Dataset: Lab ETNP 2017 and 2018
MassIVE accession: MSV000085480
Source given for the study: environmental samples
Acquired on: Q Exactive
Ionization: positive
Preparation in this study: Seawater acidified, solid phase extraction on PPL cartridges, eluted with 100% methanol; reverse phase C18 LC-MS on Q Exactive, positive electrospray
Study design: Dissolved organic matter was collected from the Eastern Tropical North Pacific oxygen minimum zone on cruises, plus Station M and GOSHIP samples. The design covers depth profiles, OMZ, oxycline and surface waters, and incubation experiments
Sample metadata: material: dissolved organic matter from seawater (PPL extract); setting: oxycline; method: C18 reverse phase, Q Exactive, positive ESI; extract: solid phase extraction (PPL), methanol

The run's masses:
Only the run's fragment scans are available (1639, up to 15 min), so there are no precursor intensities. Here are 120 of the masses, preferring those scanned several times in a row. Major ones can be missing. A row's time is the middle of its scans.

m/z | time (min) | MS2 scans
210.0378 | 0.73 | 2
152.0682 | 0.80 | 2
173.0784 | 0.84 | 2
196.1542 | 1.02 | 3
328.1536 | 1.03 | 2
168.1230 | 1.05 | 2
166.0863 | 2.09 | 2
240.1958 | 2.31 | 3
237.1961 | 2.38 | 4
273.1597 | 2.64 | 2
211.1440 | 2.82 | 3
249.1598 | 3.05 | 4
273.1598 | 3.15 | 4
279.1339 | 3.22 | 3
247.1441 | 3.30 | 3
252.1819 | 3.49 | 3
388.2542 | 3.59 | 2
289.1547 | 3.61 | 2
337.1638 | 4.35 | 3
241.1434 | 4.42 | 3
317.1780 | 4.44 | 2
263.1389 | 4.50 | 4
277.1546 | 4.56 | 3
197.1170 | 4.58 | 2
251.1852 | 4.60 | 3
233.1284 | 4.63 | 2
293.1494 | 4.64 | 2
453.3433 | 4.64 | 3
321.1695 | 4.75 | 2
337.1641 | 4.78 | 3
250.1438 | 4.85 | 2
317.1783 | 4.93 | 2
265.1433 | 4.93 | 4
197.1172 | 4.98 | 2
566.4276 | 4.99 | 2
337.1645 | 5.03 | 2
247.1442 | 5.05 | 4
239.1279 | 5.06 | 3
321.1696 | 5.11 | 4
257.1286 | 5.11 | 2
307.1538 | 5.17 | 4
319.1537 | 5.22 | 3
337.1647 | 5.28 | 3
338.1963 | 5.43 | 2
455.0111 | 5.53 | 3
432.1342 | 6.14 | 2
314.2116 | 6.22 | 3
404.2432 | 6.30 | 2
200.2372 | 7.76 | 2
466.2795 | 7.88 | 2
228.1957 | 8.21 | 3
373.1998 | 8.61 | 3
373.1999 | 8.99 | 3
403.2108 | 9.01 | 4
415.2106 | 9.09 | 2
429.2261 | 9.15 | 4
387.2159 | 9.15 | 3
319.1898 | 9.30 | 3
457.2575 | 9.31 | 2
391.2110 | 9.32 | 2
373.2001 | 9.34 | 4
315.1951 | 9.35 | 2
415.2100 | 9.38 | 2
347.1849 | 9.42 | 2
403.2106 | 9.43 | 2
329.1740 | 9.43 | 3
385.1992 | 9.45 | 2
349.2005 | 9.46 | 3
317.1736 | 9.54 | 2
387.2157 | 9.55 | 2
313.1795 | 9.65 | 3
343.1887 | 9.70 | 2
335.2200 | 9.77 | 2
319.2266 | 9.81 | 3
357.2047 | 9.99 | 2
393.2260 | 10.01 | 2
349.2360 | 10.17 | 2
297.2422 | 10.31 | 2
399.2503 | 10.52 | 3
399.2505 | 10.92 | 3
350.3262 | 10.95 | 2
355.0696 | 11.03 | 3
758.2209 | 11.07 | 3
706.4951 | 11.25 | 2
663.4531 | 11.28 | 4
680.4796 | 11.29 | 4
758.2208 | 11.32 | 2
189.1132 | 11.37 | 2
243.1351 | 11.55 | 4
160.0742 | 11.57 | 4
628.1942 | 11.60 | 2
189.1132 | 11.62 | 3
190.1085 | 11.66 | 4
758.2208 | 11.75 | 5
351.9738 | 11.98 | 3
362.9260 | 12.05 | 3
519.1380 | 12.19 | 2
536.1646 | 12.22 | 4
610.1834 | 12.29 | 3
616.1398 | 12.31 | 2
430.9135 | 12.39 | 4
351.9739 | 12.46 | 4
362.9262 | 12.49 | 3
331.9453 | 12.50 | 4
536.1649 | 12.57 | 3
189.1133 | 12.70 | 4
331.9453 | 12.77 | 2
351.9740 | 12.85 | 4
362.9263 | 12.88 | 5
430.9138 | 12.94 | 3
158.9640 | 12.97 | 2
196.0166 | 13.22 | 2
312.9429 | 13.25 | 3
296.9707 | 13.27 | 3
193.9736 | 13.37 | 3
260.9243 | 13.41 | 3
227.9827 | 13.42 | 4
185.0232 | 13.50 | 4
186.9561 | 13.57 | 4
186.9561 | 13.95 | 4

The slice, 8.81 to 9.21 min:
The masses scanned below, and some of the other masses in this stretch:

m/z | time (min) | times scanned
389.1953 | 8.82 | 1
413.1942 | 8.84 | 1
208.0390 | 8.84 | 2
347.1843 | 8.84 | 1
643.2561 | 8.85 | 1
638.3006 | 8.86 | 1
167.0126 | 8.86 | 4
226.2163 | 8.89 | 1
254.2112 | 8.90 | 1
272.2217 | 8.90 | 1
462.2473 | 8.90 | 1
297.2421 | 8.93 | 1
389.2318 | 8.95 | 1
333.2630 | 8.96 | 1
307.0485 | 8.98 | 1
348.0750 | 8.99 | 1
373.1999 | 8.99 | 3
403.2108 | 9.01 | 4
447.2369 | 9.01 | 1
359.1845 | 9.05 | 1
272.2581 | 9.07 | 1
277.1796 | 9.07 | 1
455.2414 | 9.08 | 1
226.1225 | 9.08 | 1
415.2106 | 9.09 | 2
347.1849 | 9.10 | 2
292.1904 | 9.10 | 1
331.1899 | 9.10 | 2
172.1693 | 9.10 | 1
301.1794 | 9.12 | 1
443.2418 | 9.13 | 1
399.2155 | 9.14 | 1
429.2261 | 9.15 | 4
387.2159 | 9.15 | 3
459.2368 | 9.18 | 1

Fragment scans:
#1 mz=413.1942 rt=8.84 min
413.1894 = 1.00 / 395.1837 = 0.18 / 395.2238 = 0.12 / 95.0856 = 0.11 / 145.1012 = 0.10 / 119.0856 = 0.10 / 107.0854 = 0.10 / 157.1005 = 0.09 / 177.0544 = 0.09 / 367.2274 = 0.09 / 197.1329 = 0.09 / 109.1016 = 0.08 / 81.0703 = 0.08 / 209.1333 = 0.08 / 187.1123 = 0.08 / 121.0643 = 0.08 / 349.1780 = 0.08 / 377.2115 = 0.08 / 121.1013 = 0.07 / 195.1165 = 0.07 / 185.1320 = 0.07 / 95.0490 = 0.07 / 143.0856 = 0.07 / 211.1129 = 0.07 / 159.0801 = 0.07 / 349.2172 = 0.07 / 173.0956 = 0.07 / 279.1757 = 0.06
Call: Neutral losses: H2O to 395.1837, CH2O2 + H2O to 349.1780. Low-mass fragments fit 145.1012 C11H13+, 143.0856 C11H11+, 121.1013 C9H13+, 119.0856 C9H11+, 109.1016 C8H13+, 107.0854 C8H11+, 95.0856 C7H11+, 95.0490 C6H7O+, 81.0703 C6H9+.

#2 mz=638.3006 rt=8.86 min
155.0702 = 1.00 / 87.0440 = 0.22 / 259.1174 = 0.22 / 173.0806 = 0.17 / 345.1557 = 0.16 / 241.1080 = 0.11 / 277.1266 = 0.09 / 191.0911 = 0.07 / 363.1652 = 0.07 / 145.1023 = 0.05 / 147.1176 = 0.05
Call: Likely CC(O)CC(=O)OC(C)CC(=O)OC(C)CC(=O)OC(C)CC(=O)OC(C)CC(=O)OC(C)CC(=O)OC(C)CC(=O)O (C28H44O15, [M+NH4]+). Class: Carboxylic acids and derivatives.
Peak assignments: 87.0440 C4H7O2+ | 147.1176 C11H15+ | 155.0702 C8H11O3+ | 173.0806 C8H13O4+ | 191.0911 C8H15O5+ | 241.1080 C12H17O5+ | 259.1174 C12H19O6+ | 345.1557 C16H25O8+ | 363.1652 C16H27O9+
Structure candidates for C28H44O15 [M+NH4]+, most likely first: CC(O)CC(=O)OC(C)CC(=O)OC(C)CC(=O)OC(C)CC(=O)OC(C)CC(=O)OC(C)CC(=O)OC(C)CC(=O)O, p=74% | other, p=26%

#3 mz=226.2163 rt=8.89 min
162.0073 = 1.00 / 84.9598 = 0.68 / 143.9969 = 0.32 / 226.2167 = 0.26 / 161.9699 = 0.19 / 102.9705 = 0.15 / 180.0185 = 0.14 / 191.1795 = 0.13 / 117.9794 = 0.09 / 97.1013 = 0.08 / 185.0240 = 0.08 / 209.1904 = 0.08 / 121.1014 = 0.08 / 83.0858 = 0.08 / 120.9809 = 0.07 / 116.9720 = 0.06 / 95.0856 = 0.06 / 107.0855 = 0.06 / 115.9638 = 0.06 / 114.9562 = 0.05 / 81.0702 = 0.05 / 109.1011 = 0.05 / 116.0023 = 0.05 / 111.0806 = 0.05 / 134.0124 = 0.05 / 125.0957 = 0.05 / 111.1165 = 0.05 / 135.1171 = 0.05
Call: Tentative composition C14H28NO+. This ion alone may not settle the call. Some main peaks are unassigned, so the spectrum may be mixed.

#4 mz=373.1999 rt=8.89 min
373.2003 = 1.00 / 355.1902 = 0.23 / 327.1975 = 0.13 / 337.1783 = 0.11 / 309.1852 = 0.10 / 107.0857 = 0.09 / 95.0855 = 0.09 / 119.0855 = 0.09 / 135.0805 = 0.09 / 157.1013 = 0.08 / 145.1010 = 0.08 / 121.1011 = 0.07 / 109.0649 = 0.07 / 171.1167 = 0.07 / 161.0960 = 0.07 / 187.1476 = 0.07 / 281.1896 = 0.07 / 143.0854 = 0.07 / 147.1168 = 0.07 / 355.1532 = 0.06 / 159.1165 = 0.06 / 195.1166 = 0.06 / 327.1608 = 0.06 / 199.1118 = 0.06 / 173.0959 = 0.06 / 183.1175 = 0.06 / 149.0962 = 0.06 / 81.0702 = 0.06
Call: The ion is C22H29O5+.
Peak assignments: 81.0702 C6H9+ | 95.0855 C7H11+ | 107.0857 C8H11+ | 109.0649 C7H9O+ | 119.0855 C9H11+ | 121.1011 C9H13+ | 135.0805 C9H11O+ | 143.0854 C11H11+ | 145.1010 C11H13+ | 147.1168 C11H15+ | 149.0962 C10H13O+ | 157.1013 C12H13+ | 159.1165 C12H15+ | 161.0960 C11H13O+ | 171.1167 C13H15+ | 173.0959 C12H13O+ | 183.1175 C14H15+ (C8H14O5 lost) | 187.1476 C14H19+ (C8H10O5 lost) | 195.1166 C15H15+ (C7H14O5 lost) | 199.1118 C14H15O+ (C8H14O4 lost) | 281.1896 C20H25O+ (C2H4O4 lost) | 309.1852 C21H25O2+ (CH2O2 + H2O lost) | 355.1902 C22H27O4+ (H2O lost) | 373.2003 C22H29O5+ precursor

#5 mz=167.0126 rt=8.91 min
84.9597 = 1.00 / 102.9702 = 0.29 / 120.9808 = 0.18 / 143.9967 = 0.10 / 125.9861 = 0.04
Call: Likely inorganic or metal-containing ion.

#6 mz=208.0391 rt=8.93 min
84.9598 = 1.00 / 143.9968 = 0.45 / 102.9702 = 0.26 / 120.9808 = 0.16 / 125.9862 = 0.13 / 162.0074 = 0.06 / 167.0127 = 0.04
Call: Likely calcium adduct ion: CaC7H10N3O2+.

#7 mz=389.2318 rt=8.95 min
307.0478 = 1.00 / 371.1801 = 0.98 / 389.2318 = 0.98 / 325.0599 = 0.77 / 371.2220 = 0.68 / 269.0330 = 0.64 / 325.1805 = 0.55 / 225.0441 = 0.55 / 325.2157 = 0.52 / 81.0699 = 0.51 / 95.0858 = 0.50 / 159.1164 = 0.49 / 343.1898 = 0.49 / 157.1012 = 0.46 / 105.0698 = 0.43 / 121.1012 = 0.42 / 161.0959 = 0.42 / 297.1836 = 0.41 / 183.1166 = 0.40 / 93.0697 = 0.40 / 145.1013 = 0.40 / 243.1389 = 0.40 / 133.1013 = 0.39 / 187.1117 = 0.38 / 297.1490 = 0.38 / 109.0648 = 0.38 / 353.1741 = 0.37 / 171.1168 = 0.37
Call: Tentative composition C23H33O5+.
Peak assignments: 81.0699 C6H9+ | 93.0697 C7H9+ | 95.0858 C7H11+ | 105.0698 C8H9+ | 109.0648 C7H9O+ | 121.1012 C9H13+ | 133.1013 C10H13+ | 145.1013 C11H13+ | 157.1012 C12H13+ | 159.1164 C12H15+ | 161.0959 C11H13O+ | 171.1168 C13H15+ | 183.1166 C14H15+ | 187.1117 C13H15O+ | 243.1389 C16H19O2+ (C7H14O3 lost) | 325.1805 C21H25O3+ | 325.2157 C22H29O2+ (CH2O2 + H2O lost) | 343.1898 C21H27O4+ (C2H6O lost) | 371.2220 C23H31O4+ (H2O lost) | 389.2318 C23H33O5+ precursor
Structure candidates for C23H32O5 [M+H]+, most likely first: tanghinigenin, CC12CCC(O)CC1CC1OC13C2CCC1(C)C(C2=CC(=O)OC2)CCC13O, p=4% | cannogenin, CC12CCC3C(CCC4CC(O)CCC43C=O)C1(O)CCC2C1=CC(=O)OC1, p=4% | CC12CCC3C(CCC1C1=CC(=O)OC1)(CCC1C(O)C(O)CCC13C)C2=O, p=3% | other, p=89%

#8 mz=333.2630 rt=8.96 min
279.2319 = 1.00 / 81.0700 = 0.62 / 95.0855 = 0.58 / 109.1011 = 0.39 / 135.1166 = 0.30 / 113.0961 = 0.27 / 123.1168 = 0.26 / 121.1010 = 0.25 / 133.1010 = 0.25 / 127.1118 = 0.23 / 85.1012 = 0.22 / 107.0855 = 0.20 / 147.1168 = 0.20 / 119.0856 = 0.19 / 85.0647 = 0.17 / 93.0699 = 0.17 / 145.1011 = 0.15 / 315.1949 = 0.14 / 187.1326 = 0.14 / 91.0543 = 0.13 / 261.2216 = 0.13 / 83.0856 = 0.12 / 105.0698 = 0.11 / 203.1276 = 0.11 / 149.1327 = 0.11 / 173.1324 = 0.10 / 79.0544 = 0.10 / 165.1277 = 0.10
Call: C18H37O5+; most likely C18H36O5 as [M+H]+. No structure assigned. Class: Fatty Acyls.
Peak assignments: 79.0544 C6H7+ | 81.0700 C6H9+ | 83.0856 C6H11+ | 85.0647 C5H9O+ | 85.1012 C6H13+ | 91.0543 C7H7+ | 93.0699 C7H9+ | 95.0855 C7H11+ | 105.0698 C8H9+ | 107.0855 C8H11+ | 109.1011 C8H13+ | 113.0961 C7H13O+ | 119.0856 C9H11+ | 121.1010 C9H13+ | 123.1168 C9H15+ | 127.1118 C8H15O+ | 133.1010 C10H13+ | 135.1166 C10H15+ | 145.1011 C11H13+ | 147.1168 C11H15+ | 149.1327 C11H17+ | 165.1277 C11H17O+ | 173.1324 C13H17+ | 187.1326 C10H19O3+ (C8H18O2 lost) | 203.1276 C10H19O4+ (C8H18O lost) | 261.2216 C18H29O+ | 279.2319 C18H31O2+ (3 H2O lost)
Structure candidates for C18H36O5 [M+H]+, most likely first: 9,11,12-trihydroxyoctadecanoic acid, CCCCCCC(O)C(O)CC(O)CCCCCCCC(=O)O, p=9% | 10,11,12-trihydroxyoctadecanoic acid, CCCCCCC(O)C(O)C(O)CCCCCCCCC(=O)O, p=6% | 9,10,12-trihydroxyoctadecanoic acid, CCCCCCC(O)CC(O)C(O)CCCCCCCC(=O)O, p=5% | other, p=80%

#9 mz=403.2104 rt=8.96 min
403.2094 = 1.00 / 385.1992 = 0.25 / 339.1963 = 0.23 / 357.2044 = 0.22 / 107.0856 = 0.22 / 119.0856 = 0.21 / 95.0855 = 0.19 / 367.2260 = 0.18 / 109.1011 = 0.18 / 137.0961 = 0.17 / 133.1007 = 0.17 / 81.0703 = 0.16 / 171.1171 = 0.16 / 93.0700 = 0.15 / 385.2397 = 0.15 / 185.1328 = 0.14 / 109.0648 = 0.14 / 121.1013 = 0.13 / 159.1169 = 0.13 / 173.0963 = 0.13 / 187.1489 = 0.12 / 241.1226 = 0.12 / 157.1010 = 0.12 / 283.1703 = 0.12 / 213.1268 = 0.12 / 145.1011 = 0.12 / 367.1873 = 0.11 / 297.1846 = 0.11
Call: Tentative composition C23H31O6+.
Peak assignments: 81.0703 C6H9+ | 93.0700 C7H9+ | 95.0855 C7H11+ | 107.0856 C8H11+ | 109.0648 C7H9O+ | 109.1011 C8H13+ | 119.0856 C9H11+ | 121.1013 C9H13+ | 133.1007 C10H13+ | 137.0961 C9H13O+ | 145.1011 C11H13+ | 157.1010 C12H13+ | 159.1169 C12H15+ | 171.1171 C13H15+ | 173.0963 C12H13O+ | 185.1328 C14H17+ | 187.1489 C14H19+ | 213.1268 C15H17O+ (C8H14O5 lost) | 241.1226 C16H17O2+ (C7H14O4 lost) | 283.1703 C19H23O2+ (C4H8O4 lost) | 297.1846 C20H25O2+ (C3H6O4 lost) | 339.1963 C22H27O3+ (CH2O2 + H2O lost) | 403.2094 C23H31O6+ precursor

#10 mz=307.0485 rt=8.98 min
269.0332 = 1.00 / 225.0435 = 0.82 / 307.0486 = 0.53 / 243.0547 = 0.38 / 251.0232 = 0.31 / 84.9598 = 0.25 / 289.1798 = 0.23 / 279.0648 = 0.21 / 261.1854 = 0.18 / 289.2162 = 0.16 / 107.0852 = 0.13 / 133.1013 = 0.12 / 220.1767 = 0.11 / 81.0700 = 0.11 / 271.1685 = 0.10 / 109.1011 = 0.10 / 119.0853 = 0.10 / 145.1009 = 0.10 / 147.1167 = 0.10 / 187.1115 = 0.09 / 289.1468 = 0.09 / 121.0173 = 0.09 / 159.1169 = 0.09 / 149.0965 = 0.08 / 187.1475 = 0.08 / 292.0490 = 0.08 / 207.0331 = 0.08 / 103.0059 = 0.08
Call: Likely metal adduct ion. This scan alone may not settle the call.

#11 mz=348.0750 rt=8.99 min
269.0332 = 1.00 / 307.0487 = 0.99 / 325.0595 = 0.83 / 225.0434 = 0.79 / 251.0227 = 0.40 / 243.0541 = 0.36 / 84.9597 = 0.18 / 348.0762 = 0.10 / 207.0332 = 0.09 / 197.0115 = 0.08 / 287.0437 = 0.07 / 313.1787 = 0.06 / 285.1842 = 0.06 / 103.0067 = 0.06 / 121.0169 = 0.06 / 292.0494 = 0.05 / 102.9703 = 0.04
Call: Likely metal adduct ion.

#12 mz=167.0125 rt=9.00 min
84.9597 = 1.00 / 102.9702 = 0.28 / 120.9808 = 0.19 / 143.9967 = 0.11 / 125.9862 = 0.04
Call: Likely inorganic or metal-containing ion.

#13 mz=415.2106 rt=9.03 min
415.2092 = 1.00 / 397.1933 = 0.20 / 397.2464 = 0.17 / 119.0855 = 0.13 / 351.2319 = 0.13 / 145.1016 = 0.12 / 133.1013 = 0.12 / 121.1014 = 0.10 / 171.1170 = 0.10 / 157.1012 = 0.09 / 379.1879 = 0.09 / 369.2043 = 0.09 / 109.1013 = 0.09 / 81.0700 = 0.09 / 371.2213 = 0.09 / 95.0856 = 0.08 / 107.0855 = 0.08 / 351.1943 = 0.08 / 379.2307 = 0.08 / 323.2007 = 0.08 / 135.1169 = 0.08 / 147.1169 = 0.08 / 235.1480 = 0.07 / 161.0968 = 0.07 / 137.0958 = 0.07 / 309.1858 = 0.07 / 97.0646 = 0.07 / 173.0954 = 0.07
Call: Tentative composition C24H31O6+.
Peak assignments: 81.0700 C6H9+ | 95.0856 C7H11+ | 97.0646 C6H9O+ | 107.0855 C8H11+ | 109.1013 C8H13+ | 119.0855 C9H11+ | 121.1014 C9H13+ | 133.1013 C10H13+ | 135.1169 C10H15+ | 137.0958 C9H13O+ | 145.1016 C11H13+ | 147.1169 C11H15+ | 157.1012 C12H13+ | 161.0968 C11H13O+ | 171.1170 C13H15+ | 173.0954 C12H13O+ | 235.1480 C18H19+ (C6H12O6 lost) | 309.1858 C21H25O2+ (C3H6O4 lost) | 323.2007 C22H27O2+ (C2H4O4 lost) | 351.1943 C23H27O3+ (CH2O2 + H2O lost) | 371.2213 C23H31O4+ (CO2 lost) | 415.2092 C24H31O6+ precursor

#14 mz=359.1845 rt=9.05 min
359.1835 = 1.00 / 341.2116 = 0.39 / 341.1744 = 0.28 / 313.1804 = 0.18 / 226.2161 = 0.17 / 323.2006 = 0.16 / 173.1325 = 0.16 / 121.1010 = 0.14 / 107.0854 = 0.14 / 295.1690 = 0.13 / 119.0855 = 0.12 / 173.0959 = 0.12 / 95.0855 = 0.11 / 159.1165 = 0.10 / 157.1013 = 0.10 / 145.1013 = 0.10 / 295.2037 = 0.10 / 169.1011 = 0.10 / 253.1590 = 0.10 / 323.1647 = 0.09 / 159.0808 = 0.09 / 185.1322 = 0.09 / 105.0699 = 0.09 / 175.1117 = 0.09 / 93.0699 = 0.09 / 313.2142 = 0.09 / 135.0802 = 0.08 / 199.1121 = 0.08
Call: The ion is C21H27O5+.
Peak assignments: 93.0699 C7H9+ | 95.0855 C7H11+ | 105.0699 C8H9+ | 107.0854 C8H11+ | 119.0855 C9H11+ | 121.1010 C9H13+ | 135.0802 C9H11O+ | 145.1013 C11H13+ | 157.1013 C12H13+ | 159.0808 C11H11O+ | 159.1165 C12H15+ | 169.1011 C13H13+ (C8H14O5 lost) | 173.0959 C12H13O+ (C9H14O4 lost) | 173.1325 C13H17+ (C8H10O5 lost) | 175.1117 C12H15O+ (C9H12O4 lost) | 185.1322 C14H17+ (C7H10O5 lost) | 199.1121 C14H15O+ (C7H12O4 lost) | 253.1590 C18H21O+ (C3H6O4 lost) | 295.1690 C20H23O2+ (CH2O2 + H2O lost) | 313.1804 C20H25O3+ (CH2O2 lost) | 323.1647 C21H23O3+ (2 H2O lost) | 341.1744 C21H25O4+ (H2O lost) | 359.1835 C21H27O5+ precursor

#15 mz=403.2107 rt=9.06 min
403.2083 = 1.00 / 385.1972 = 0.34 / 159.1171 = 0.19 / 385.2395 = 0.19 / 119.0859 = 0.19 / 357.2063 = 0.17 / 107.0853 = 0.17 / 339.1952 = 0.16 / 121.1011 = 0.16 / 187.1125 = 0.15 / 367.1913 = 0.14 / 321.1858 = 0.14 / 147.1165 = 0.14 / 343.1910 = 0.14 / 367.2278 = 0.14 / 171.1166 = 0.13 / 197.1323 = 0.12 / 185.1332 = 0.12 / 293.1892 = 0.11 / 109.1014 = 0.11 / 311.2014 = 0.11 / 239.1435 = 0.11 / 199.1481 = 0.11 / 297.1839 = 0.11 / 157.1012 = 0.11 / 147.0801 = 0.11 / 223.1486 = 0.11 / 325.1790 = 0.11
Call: Neutral losses: CH2O2 to 357.2063, C2H4O2 to 343.1910, CH2O2 + H2O to 339.1952, C6H12O6 to 223.1486. Low-mass fragments fit 171.1166 C13H15+, 159.1171 C12H15+, 157.1012 C12H13+, 147.1165 C11H15+, 121.1011 C9H13+, 119.0859 C9H11+, 109.1014 C8H13+, 107.0853 C8H11+.

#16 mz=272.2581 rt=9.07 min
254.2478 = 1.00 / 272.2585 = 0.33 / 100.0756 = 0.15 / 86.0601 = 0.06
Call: C16H34NO2+; most likely C16H33NO2 as [M+H]+. No structure assigned.
Peak assignments: 86.0601 C4H8NO+ (C12H26O lost) | 100.0756 C5H10NO+ (C11H24O lost) | 254.2478 C16H32NO+ (H2O lost) | 272.2585 C16H34NO2+ precursor
Structure candidates for C16H33NO2 [M+H]+, most likely first: CCCCCCCCCCCCN1CCOC(O)C1 (in silico), p=11% | other, p=89%

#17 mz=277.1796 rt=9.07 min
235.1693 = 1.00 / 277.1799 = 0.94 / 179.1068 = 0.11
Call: C17H25O3+; most likely C17H24O3 as [M+H]+. No structure assigned.
Peak assignments: 179.1068 C11H15O2+ (C6H10O lost) | 235.1693 C15H23O2+ (C2H2O lost) | 277.1799 C17H25O3+ precursor
Structure candidates for C17H24O3 [M+H]+, most likely first: (3,6-ditert-butyl-2-formylphenyl) acetate, CC(=O)Oc1c(C(C)(C)C)ccc(C(C)(C)C)c1C=O, p=9% | (2,6-ditert-butyl-4-formylphenyl) acetate, CC(=O)Oc1c(C(C)(C)C)cc(C=O)cc1C(C)(C)C, p=4% | CC(=O)OC=C1C=C(C(C)(C)C)C(=O)C(C(C)(C)C)=C1, p=3% | other, p=84%

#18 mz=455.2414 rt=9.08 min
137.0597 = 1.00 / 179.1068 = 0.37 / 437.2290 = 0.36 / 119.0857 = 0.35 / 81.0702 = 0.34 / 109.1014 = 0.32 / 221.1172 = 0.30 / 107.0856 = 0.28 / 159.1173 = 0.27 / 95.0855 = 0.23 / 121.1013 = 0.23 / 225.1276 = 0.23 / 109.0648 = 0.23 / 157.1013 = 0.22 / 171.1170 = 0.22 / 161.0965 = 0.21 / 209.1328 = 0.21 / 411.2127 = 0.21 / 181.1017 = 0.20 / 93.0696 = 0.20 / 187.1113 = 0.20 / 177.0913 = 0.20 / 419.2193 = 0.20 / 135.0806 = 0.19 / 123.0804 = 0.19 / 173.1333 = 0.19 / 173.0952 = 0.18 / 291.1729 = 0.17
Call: Tentative formulas, best first: C20H40O9P+, score 0.31. Low-mass fragments fit 171.1170 C13H15+, 159.1173 C12H15+, 157.1013 C12H13+, 135.0806 C9H11O+, 123.0804 C8H11O+, 121.1013 C9H13+, 119.0857 C9H11+, 109.1014 C8H13+, 109.0648 C7H9O+, 107.0856 C8H11+, 95.0855 C7H11+, 93.0696 C7H9+, 81.0702 C6H9+.

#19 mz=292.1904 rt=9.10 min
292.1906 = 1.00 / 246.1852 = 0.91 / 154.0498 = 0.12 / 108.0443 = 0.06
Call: C17H26NO3+; most likely C17H25NO3 as [M+H]+. No structure assigned.
Peak assignments: 108.0443 C6H6NO+ (C11H20O2 lost) | 154.0498 C7H8NO3+ (C10H18 lost) | 246.1852 C16H24NO+ (CH2O2 lost) | 292.1906 C17H26NO3+ precursor

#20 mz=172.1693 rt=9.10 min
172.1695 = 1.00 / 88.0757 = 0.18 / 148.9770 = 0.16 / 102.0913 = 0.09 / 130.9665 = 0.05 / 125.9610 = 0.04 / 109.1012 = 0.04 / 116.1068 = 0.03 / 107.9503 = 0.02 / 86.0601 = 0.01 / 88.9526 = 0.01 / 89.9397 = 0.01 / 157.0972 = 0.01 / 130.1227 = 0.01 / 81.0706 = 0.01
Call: C10H22NO+; most likely C10H21NO as [M+H]+. No structure assigned.
Peak assignments: 81.0706 C6H9+ | 86.0601 C4H8NO+ (C6H14 lost) | 88.0757 C4H10NO+ (C6H12 lost) | 102.0913 C5H12NO+ (C5H10 lost) | 109.1012 C8H13+ | 116.1068 C6H14NO+ (C4H8 lost) | 130.1227 C7H16NO+ (C3H6 lost) | 172.1695 C10H22NO+ precursor
Structure candidates for C10H21NO [M+H]+, most likely first: Decanamide, CCCCCCCCCC(N)=O, p=12% | N,N-Dimethyloctanamide, CCCCCCCC(=O)N(C)C, p=7% | other, p=81%

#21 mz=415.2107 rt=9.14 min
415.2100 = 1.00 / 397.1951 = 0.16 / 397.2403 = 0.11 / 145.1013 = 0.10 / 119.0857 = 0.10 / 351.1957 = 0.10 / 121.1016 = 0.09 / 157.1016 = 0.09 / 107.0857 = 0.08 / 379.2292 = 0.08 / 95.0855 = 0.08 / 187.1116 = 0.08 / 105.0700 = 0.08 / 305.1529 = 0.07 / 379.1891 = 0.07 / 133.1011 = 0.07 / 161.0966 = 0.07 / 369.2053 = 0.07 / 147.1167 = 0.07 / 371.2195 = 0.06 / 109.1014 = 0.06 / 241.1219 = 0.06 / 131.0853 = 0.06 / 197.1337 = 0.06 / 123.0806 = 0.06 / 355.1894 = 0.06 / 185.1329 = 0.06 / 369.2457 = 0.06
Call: Tentative composition C24H31O6+.
Peak assignments: 95.0855 C7H11+ | 105.0700 C8H9+ | 107.0857 C8H11+ | 109.1014 C8H13+ | 119.0857 C9H11+ | 121.1016 C9H13+ | 123.0806 C8H11O+ | 131.0853 C10H11+ | 133.1011 C10H13+ | 145.1013 C11H13+ | 147.1167 C11H15+ | 157.1016 C12H13+ | 161.0966 C11H13O+ | 185.1329 C14H17+ | 187.1116 C13H15O+ | 241.1219 C16H17O2+ (C8H14O4 lost) | 305.1529 C21H21O2+ | 351.1957 C23H27O3+ (CH2O2 + H2O lost) | 355.1894 C22H27O4+ (C2H4O2 lost) | 369.2053 C23H29O4+ (CH2O2 lost) | 379.1891 C24H27O4+ (2 H2O lost) | 415.2100 C24H31O6+ precursor

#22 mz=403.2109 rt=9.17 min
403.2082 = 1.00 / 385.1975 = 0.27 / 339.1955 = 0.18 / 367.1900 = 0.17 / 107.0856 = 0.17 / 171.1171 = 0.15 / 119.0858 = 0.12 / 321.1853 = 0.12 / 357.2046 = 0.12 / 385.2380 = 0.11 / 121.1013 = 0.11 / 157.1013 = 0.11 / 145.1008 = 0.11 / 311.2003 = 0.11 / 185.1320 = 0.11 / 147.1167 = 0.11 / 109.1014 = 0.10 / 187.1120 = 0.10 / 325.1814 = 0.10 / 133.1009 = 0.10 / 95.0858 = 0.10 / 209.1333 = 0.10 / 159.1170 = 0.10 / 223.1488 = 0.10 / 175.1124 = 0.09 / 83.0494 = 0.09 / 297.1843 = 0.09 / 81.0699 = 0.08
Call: Neutral losses: 2 H2O to 367.1900, CH2O2 to 357.2046, CH2O2 + H2O to 339.1955, C6H12O6 to 223.1488. Low-mass fragments fit 171.1171 C13H15+, 159.1170 C12H15+, 157.1013 C12H13+, 147.1167 C11H15+, 145.1008 C11H13+, 133.1009 C10H13+, 121.1013 C9H13+, 119.0858 C9H11+, 109.1014 C8H13+, 107.0856 C8H11+, 95.0858 C7H11+, 83.0494 C5H7O+, 81.0699 C6H9+.

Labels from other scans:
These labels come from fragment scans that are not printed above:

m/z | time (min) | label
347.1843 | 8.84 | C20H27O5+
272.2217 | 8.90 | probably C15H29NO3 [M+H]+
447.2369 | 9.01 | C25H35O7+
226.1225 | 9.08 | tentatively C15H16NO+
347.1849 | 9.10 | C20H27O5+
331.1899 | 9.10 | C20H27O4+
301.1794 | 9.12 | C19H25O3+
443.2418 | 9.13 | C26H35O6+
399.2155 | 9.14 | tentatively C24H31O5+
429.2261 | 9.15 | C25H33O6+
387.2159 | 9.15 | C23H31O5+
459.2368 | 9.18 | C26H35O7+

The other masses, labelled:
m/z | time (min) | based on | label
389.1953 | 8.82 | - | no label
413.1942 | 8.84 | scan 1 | no label
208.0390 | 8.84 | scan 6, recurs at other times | probably a calcium adduct ion (perhaps background, or a peak's tail)
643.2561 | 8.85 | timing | probably [M+Na]+ of the molecule that gives 638.3006 (C28H44O15), usually a lab contaminant
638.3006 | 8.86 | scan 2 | likely CC(O)CC(=O)OC(C)CC(=O)OC(C)CC(=O)OC(C)CC(=O)OC(C)CC(=O)OC(C)CC(=O)OC(C)CC(=O)O, C28H44O15 [M+NH4]+, usually a lab contaminant
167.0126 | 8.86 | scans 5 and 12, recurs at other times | probably an inorganic or metal-containing ion (perhaps background, or a peak's tail)
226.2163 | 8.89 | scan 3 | tentatively C14H28NO+ (the spectrum may be mixed)
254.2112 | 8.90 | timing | probably [M+H-H2O]+ of the molecule that gives 272.2217 (C15H29NO3)
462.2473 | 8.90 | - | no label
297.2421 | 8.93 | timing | probably [M+H-2H2O]+ of the molecule that gives 333.2630 (C18H36O5)
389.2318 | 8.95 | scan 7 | tentatively C23H33O5+
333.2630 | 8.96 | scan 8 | probably C18H36O5 [M+H]+
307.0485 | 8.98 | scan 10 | probably a metal adduct ion
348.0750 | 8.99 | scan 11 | probably a metal adduct ion
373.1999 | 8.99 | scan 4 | C22H29O5+
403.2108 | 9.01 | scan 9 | tentatively C23H31O6+
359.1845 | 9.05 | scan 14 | C21H27O5+
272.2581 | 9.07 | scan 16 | probably C16H33NO2 [M+H]+
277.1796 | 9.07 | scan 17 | probably C17H24O3 [M+H]+
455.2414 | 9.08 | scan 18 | no label
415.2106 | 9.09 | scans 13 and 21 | tentatively C24H31O6+
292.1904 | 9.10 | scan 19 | probably C17H25NO3 [M+H]+
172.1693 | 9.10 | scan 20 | probably C10H21NO [M+H]+

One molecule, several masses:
- At 8.86 min, 2 masses probably come from one molecule, likely CC(O)CC(=O)OC(C)CC(=O)OC(C)CC(=O)OC(C)CC(=O)OC(C)CC(=O)OC(C)CC(=O)OC(C)CC(=O)O (C28H44O15), usually a lab contaminant: 638.3006 [M+NH4]+ and 643.2561 [M+Na]+.
- At 8.90 min, 2 masses probably come from one molecule, C15H29NO3: 272.2217 [M+H]+ and 254.2112 [M+H-H2O]+.
- At 8.96 min, 2 masses probably come from one molecule, C18H36O5: 333.2630 [M+H]+ and 297.2421 [M+H-2H2O]+.